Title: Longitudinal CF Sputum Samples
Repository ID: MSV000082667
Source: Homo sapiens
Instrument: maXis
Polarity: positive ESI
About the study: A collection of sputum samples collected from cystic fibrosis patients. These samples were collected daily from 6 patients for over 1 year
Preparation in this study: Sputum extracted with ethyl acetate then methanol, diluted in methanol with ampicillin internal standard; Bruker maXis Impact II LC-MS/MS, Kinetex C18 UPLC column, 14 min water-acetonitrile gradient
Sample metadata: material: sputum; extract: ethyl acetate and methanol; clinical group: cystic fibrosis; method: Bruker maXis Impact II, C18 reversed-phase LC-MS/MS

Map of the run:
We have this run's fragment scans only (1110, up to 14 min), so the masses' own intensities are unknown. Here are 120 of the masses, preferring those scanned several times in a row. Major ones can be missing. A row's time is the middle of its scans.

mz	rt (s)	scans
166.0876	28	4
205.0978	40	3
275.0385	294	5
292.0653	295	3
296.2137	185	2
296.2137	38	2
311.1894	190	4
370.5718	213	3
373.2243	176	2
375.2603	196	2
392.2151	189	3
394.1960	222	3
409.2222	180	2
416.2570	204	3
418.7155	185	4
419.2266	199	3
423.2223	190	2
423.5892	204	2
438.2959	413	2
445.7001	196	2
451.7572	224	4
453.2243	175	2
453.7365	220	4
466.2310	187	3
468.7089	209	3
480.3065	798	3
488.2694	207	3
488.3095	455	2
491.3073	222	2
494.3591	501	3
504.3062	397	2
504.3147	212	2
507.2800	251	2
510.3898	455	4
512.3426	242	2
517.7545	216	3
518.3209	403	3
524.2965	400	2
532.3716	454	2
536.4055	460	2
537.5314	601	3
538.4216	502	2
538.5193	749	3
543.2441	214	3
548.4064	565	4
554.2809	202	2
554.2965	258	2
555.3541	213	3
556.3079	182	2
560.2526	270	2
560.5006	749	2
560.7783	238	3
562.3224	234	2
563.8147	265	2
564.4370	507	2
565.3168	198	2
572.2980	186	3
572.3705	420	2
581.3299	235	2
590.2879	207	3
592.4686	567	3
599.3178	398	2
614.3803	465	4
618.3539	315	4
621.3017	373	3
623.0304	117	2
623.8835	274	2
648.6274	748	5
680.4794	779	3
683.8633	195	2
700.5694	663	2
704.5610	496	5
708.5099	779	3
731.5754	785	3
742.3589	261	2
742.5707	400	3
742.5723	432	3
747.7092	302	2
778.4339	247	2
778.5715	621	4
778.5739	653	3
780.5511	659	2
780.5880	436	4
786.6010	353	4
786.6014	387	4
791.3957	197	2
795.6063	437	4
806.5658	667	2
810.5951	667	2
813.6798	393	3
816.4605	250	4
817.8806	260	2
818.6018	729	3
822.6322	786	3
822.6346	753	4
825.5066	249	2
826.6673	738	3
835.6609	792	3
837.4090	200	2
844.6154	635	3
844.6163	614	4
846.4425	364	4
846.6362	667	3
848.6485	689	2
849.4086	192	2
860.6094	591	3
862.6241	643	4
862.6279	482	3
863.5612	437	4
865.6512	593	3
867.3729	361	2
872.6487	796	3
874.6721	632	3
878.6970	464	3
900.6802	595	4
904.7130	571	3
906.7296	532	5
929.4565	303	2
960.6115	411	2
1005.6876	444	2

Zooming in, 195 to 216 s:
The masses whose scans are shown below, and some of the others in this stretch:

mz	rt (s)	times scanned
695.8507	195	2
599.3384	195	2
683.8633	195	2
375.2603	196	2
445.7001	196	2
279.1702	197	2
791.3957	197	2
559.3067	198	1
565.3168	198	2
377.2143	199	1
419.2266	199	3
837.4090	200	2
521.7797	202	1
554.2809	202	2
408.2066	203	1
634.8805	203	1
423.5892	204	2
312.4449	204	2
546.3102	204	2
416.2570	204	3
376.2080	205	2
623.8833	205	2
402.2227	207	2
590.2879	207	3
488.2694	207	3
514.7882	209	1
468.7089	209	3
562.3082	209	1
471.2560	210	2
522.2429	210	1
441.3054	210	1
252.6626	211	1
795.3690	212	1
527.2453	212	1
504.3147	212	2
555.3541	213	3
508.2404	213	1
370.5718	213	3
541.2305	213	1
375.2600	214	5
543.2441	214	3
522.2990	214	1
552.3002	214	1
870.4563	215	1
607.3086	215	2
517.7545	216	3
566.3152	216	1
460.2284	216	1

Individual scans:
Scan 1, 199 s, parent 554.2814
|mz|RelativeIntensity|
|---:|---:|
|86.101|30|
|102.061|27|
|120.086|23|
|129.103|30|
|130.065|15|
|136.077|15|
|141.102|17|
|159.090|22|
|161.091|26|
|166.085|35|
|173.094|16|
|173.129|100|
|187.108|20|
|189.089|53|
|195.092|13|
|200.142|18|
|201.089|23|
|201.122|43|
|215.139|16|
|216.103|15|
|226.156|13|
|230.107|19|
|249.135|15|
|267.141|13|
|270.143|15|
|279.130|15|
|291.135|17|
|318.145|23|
Best ion formula, uncertain: C25H40N5O9+. A better scan would help confirm this. (p = 0.75).
Assigned peaks:
m/z 318.145 C16H20N3O4+
m/z 291.135 C15H19N2O4+
m/z 279.130 C9H19N4O6+
m/z 270.143 C12H20N3O4+
m/z 249.135 C12H17N4O2+
m/z 216.103 C13H14NO2+
m/z 215.139 C10H19N2O3+
m/z 201.122 C9H17N2O3+
m/z 200.142 C14H18N+
m/z 195.092 C13H11N2+
m/z 187.108 C8H15N2O3+
m/z 173.094 C10H11N3+•
m/z 166.085 C9H12NO2+
m/z 161.091 C6H13N2O3+
m/z 159.090 C10H11N2+
m/z 141.102 C7H13N2O+
m/z 130.065 C9H8N+
m/z 129.103 C6H13N2O+
Possible structures for C25H39N5O9 [M+H]+ (probability):
CC(C)CC(NC(=O)C(NC(=O)C(Cc1ccc(O)cc1)NC(=O)C(N)CO)C(C)O)C(=O)NC(C)C(=O)O: 0.04
CC(C)C(NC(=O)C(NC(=O)C(N)CO)C(C)O)C(=O)NC(C(=O)NC(Cc1ccccc1)C(=O)O)C(C)O (in silico): 0.04
CC(C)CC(NC(=O)C(CO)NC(=O)C(N)Cc1ccccc1)C(=O)NC(CO)C(=O)NC(C(=O)O)C(C)O: 0.03
none of these: 0.89

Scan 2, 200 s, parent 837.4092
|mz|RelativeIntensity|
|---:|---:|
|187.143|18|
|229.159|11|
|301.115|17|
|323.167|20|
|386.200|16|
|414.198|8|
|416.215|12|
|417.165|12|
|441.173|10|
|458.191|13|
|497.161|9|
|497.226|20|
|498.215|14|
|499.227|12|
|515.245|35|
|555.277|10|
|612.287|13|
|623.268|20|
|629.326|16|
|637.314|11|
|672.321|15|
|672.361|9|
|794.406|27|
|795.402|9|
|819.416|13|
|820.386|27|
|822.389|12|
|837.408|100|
Losses from the precursor: NH3 to 820.386, C2H2O to 795.402, HNCO to 794.406.

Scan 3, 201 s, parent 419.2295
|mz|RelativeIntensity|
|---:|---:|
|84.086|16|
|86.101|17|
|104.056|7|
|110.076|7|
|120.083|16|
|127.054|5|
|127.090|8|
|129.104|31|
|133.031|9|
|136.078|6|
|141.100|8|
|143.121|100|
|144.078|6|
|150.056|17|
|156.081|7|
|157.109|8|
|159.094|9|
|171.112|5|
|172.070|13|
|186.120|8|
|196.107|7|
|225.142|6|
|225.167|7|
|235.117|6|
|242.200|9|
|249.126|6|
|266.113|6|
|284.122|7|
By mass alone: 172.070 C6H10N3O3+, 156.081 C11H10N+, 127.054 C10H7+.

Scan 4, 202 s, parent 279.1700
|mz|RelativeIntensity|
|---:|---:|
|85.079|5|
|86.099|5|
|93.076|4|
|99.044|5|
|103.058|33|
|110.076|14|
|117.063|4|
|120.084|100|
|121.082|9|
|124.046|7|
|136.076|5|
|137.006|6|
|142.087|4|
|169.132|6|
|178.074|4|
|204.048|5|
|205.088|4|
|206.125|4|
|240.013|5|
Ion formula C15H23N2O3+; adduct and structure open. A better scan would help confirm this. Some main peaks are unassigned, so the spectrum may be mixed.

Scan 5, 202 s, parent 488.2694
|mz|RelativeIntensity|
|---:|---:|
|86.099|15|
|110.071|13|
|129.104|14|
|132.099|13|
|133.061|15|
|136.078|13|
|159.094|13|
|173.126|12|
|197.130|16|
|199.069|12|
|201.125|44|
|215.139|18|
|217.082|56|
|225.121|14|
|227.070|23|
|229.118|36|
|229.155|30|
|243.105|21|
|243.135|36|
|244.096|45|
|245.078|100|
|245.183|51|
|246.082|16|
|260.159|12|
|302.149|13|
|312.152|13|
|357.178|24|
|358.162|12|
Likely formula C21H37N5O8 ([M+H]+, ion C21H38N5O8+). (p = 0.87).
Assigned peaks:
m/z 302.149 C18H22O4+•
m/z 260.159 C11H22N3O4+
m/z 244.096 C14H14NO3+
m/z 229.155 C11H21N2O3+
m/z 229.118 C10H17N2O4+
m/z 227.070 C14H11O3+
m/z 217.082 C8H13N2O5+
m/z 215.139 C10H19N2O3+
m/z 201.125 C12H15N3+•
m/z 133.061 C4H9N2O3+
m/z 110.071 C5H8N3+

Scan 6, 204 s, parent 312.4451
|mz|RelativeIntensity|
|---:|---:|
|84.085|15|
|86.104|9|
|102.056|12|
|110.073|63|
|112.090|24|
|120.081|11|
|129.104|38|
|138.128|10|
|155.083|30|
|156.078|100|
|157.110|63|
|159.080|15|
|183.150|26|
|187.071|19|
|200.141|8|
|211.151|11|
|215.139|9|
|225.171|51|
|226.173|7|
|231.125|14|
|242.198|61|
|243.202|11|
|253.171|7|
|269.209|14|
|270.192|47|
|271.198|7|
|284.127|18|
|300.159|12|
By mass alone: 102.056 C4H8NO2+.

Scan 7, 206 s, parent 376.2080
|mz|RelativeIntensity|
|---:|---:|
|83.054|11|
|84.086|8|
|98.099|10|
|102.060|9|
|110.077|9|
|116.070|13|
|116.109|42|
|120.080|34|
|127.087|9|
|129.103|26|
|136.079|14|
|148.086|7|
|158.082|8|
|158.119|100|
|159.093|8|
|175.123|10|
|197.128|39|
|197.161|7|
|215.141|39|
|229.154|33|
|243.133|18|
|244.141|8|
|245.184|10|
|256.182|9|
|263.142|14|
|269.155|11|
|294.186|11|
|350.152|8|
By mass alone: 127.087 C6H11N2O+, 120.080 C8H10N+, 116.070 C5H10NO2+. Commonly read as 120.080 (phenylalanine immonium), though other structures fit.

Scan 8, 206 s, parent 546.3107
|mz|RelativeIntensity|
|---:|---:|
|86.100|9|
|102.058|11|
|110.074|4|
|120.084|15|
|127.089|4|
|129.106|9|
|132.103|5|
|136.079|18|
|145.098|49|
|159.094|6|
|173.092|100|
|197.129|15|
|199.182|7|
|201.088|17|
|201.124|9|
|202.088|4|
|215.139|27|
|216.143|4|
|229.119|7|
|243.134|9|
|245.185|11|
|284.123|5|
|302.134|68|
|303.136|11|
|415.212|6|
Best ion formula, uncertain: C24H44N5O9+. (p = 0.65).
Assigned peaks:
m/z 302.134 C12H20N3O6+
m/z 284.123 C12H18N3O5+
m/z 245.185 C12H25N2O3+
m/z 243.134 C11H19N2O4+
m/z 229.119 C10H17N2O4+
m/z 215.139 C10H19N2O3+
m/z 201.124 C9H17N2O3+
m/z 201.088 C8H13N2O4+
m/z 197.129 C10H17N2O2+
m/z 173.092 C7H13N2O3+

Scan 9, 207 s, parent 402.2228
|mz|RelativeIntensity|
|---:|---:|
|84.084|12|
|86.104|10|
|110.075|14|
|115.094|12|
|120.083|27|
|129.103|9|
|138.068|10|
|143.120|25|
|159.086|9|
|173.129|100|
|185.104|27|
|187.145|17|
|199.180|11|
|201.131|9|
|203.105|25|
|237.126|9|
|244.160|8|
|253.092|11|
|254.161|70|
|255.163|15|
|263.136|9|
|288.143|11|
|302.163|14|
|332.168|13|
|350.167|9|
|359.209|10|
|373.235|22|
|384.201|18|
Best ion formula, uncertain: C18H32N3O7+. A better scan would help confirm this. (p = 0.80).
Assigned peaks:
m/z 332.168 C15H26NO7+ (C3H6N2 lost)
m/z 302.163 C17H22N2O3+•
m/z 288.143 C13H22NO6+
m/z 254.161 C10H24NO6+
m/z 237.126 C17H17O+
m/z 203.105 C13H15O2+
m/z 199.180 C11H23N2O+
m/z 187.145 C9H19N2O2+
m/z 173.129 C8H17N2O2+
m/z 129.103 C6H13N2O+

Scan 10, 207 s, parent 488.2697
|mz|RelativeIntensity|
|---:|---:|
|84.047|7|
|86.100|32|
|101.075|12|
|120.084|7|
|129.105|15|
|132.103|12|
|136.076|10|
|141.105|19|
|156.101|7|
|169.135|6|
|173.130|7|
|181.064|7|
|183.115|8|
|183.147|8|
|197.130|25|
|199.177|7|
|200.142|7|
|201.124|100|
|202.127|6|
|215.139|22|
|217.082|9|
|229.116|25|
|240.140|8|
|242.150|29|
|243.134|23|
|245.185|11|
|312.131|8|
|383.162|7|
Likely formula C21H37N5O8 ([M+H]+, ion C21H38N5O8+). (p = 0.89).
Assigned peaks:
m/z 245.185 C12H25N2O3+
m/z 243.134 C11H19N2O4+
m/z 242.150 C11H20N3O3+
m/z 217.082 C8H13N2O5+
m/z 215.139 C10H19N2O3+
m/z 201.124 C9H17N2O3+
m/z 200.142 C14H18N+
m/z 183.115 C14H15+
m/z 181.064 C13H9O+
m/z 156.101 C8H14NO2+
m/z 136.076 C8H10NO+

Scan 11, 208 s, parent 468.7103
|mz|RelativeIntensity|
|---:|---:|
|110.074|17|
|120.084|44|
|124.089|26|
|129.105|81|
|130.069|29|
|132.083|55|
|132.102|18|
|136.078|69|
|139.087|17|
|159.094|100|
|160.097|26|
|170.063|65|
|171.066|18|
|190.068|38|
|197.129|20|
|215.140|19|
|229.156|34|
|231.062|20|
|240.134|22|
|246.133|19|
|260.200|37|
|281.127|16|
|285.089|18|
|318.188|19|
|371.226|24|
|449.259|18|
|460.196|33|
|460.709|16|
By mass alone: 139.087 C7H11N2O+, 132.102 C6H14NO2+.

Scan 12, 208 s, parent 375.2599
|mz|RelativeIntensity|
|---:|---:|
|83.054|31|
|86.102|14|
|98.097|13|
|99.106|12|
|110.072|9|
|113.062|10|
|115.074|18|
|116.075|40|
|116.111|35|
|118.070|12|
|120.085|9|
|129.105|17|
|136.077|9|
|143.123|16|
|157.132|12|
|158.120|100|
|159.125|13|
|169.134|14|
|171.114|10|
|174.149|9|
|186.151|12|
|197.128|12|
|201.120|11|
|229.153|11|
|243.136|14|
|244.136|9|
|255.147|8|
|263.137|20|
By mass alone: 174.149 C9H20NO2+, 98.097 C6H12N+.

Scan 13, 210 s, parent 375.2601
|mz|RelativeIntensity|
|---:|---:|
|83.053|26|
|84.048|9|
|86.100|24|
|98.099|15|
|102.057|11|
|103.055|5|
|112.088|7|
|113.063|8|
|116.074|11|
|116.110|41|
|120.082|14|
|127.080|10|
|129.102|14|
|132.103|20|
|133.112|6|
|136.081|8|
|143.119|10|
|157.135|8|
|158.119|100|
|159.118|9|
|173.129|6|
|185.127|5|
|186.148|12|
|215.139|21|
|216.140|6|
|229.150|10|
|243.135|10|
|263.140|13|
By mass alone: 129.102 C6H13N2O+, 120.082 C8H10N+.

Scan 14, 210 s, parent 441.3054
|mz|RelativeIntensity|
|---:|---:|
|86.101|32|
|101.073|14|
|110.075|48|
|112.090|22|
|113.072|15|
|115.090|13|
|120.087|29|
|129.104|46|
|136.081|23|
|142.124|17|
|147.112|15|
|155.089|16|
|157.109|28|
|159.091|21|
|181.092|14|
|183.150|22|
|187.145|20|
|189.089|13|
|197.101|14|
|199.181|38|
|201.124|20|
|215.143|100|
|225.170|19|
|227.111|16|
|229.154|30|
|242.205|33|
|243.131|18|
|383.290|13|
Best ion formula, uncertain: C22H41N4O5+. A better scan would help confirm this.

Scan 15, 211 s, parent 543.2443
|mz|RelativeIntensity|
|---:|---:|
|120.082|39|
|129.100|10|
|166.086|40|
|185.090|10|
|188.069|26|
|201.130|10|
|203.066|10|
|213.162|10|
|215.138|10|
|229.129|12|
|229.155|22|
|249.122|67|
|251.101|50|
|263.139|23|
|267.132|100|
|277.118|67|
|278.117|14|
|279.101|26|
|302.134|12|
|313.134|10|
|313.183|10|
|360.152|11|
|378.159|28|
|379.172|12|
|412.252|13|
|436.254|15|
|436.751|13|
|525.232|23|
Best ion formula, uncertain: C27H35N4O8+. (p = 0.83).
Assigned peaks:
m/z 525.232 C27H33N4O7+ (H2O lost)
m/z 379.172 C20H27O7+
m/z 378.159 C25H20N3O+
m/z 360.152 C18H22N3O5+
m/z 313.134 C9H21N4O8+
m/z 302.134 C12H20N3O6+
m/z 279.101 C18H15O3+
m/z 278.117 C18H16NO2+
m/z 277.118 C14H17N2O4+
m/z 267.132 C13H19N2O4+
m/z 263.139 C14H19N2O3+
m/z 251.101 C12H15N2O4+
m/z 249.122 C13H17N2O3+
m/z 229.155 C11H21N2O3+
m/z 229.129 C9H17N4O3+
m/z 215.138 C10H19N2O3+
m/z 213.162 C16H21+
m/z 203.066 C7H11N2O5+
m/z 188.069 C11H10NO2+
m/z 166.086 C9H12NO2+
Possible structures for C27H34N4O8 [M+H]+ (probability):
CC(O)C(NC(=O)C(CCC(=O)O)NC(=O)C(N)Cc1ccccc1)C(=O)NC(Cc1ccccc1)C(=O)O (in silico): 0.05
CC(O)C(NC(=O)C(Cc1ccccc1)NC(=O)C(N)CCC(=O)O)C(=O)NC(Cc1ccccc1)C(=O)O (in silico): 0.03
NC(CCC(=O)NC(Cc1ccccc1)C(=O)NC(CCO)C(=O)NC(Cc1ccccc1)C(=O)O)C(=O)O (in silico): 0.03
none of these: 0.89

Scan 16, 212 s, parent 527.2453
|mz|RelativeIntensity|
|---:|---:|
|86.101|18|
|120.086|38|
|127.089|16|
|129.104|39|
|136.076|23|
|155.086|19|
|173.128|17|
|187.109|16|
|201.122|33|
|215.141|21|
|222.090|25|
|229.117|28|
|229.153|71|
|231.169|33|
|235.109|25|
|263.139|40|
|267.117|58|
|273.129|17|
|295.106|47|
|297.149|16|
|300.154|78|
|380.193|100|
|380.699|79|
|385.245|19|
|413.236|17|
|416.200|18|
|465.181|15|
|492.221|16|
By mass alone: 155.086 C12H11+, 136.076 C8H10NO+. Commonly read as 136.076 (tyrosine immonium), though other structures fit.

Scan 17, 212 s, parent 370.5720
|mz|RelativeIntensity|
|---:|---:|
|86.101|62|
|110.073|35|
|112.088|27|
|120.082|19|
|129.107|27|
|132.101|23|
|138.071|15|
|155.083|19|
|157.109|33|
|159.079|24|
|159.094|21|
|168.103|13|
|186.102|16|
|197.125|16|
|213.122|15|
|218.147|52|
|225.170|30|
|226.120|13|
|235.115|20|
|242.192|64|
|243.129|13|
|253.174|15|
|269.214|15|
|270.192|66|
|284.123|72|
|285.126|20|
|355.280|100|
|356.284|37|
By mass alone: 120.082 C8H10N+. Commonly read as 120.082 (phenylalanine immonium), though other structures fit.

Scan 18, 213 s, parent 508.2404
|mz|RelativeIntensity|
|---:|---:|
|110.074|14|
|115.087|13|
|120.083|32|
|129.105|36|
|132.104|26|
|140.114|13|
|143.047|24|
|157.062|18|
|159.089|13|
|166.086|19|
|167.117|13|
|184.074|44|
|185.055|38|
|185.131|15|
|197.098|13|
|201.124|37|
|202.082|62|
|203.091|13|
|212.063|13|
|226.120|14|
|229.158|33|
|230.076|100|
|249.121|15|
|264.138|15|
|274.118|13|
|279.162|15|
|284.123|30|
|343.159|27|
By mass alone: 115.087 C5H11N2O+.

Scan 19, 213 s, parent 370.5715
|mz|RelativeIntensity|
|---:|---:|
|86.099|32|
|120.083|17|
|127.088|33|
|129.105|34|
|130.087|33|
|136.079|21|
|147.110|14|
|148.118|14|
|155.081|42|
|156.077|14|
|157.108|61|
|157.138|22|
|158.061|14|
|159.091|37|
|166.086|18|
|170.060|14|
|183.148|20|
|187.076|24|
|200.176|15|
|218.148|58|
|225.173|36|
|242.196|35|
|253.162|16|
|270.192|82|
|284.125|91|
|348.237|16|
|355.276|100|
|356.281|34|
By mass alone: 159.091 C10H11N2+, 130.087 C6H12NO2+. Commonly read as 159.091 (tryptophan immonium), though other structures fit.

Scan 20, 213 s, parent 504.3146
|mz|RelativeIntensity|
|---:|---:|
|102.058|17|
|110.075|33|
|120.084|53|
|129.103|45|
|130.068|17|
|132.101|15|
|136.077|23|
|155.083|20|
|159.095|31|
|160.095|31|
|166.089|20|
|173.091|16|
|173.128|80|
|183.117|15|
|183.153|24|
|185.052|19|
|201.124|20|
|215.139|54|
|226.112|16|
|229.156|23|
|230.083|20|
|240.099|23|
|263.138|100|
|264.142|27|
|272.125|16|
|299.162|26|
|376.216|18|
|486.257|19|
By mass alone: 129.103 C6H13N2O+.

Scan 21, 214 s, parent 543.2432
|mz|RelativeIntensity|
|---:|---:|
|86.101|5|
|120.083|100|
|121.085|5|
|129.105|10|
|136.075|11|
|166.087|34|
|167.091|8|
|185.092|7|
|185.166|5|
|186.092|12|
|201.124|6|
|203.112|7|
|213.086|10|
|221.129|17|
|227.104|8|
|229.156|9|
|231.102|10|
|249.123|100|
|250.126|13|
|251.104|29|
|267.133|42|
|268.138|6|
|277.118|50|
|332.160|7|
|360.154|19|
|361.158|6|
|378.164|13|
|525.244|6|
Likely formula C27H34N4O8 ([M+H]+, ion C27H35N4O8+). (p = 0.80).
Assigned peaks:
m/z 378.164 C18H24N3O6+
m/z 360.154 C18H22N3O5+
m/z 332.160 C17H22N3O4+
m/z 277.118 C14H17N2O4+
m/z 267.133 C13H19N2O4+
m/z 251.104 C15H13N3O+•
m/z 249.123 C13H17N2O3+
m/z 231.102 C14H15O3+
m/z 229.156 C11H21N2O3+
m/z 227.104 C10H15N2O4+
m/z 221.129 C12H17N2O2+
m/z 213.086 C9H13N2O4+
m/z 201.124 C9H17N2O3+
m/z 186.092 C12H12NO+
m/z 185.166 C10H21N2O+
m/z 185.092 C8H13N2O3+
m/z 166.087 C9H12NO2+
m/z 136.075 C8H10NO+
Possible structures for C27H34N4O8 [M+H]+ (probability):
CC(O)C(NC(=O)C(CCC(=O)O)NC(=O)C(N)Cc1ccccc1)C(=O)NC(Cc1ccccc1)C(=O)O (in silico): 0.13
none of these: 0.87

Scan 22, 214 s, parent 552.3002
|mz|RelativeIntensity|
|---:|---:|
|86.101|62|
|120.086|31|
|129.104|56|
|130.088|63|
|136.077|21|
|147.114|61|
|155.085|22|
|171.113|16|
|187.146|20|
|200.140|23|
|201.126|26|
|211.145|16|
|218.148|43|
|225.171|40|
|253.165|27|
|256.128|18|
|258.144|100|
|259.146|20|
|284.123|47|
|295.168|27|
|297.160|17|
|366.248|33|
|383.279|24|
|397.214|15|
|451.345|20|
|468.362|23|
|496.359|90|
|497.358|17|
Best ion formula, uncertain: C26H42N5O8+. (p = 0.56).
Assigned peaks:
m/z 297.160 C18H21N2O2+
m/z 295.168 C20H23O2+
m/z 284.123 C12H18N3O5+
m/z 258.144 C11H20N3O4+
m/z 256.128 C11H18N3O4+
m/z 225.171 C11H21N4O+
m/z 218.148 C9H20N3O3+
m/z 211.145 C11H19N2O2+
m/z 201.126 C14H17O+
m/z 171.113 C8H15N2O2+
m/z 155.085 C12H11+

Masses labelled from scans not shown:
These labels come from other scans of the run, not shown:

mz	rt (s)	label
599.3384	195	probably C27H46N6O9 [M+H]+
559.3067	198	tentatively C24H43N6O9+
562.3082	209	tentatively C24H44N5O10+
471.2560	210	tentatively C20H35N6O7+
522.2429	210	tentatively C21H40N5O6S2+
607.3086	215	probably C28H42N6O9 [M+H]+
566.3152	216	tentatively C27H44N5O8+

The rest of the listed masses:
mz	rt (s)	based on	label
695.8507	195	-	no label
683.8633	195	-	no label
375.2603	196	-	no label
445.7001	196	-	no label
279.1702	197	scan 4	probably C15H23N2O3+ (the spectrum may be mixed)
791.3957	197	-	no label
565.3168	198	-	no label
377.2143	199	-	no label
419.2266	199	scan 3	no label
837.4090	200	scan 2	no label
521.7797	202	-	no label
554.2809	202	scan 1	tentatively C25H40N5O9+
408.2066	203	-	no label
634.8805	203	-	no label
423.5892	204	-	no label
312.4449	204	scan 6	no label
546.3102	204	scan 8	tentatively C24H44N5O9+
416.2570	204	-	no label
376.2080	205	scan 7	no label
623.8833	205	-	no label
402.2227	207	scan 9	tentatively C18H32N3O7+
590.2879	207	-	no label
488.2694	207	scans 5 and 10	probably C21H37N5O8 [M+H]+
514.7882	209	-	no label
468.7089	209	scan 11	no label
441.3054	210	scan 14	tentatively C22H41N4O5+
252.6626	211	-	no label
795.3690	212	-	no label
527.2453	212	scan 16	no label
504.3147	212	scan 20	no label
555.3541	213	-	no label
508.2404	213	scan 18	no label
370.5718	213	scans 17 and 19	no label
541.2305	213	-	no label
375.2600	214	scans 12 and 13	no label
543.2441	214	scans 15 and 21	probably C27H34N4O8 [M+H]+
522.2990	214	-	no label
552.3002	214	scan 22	tentatively C26H42N5O8+
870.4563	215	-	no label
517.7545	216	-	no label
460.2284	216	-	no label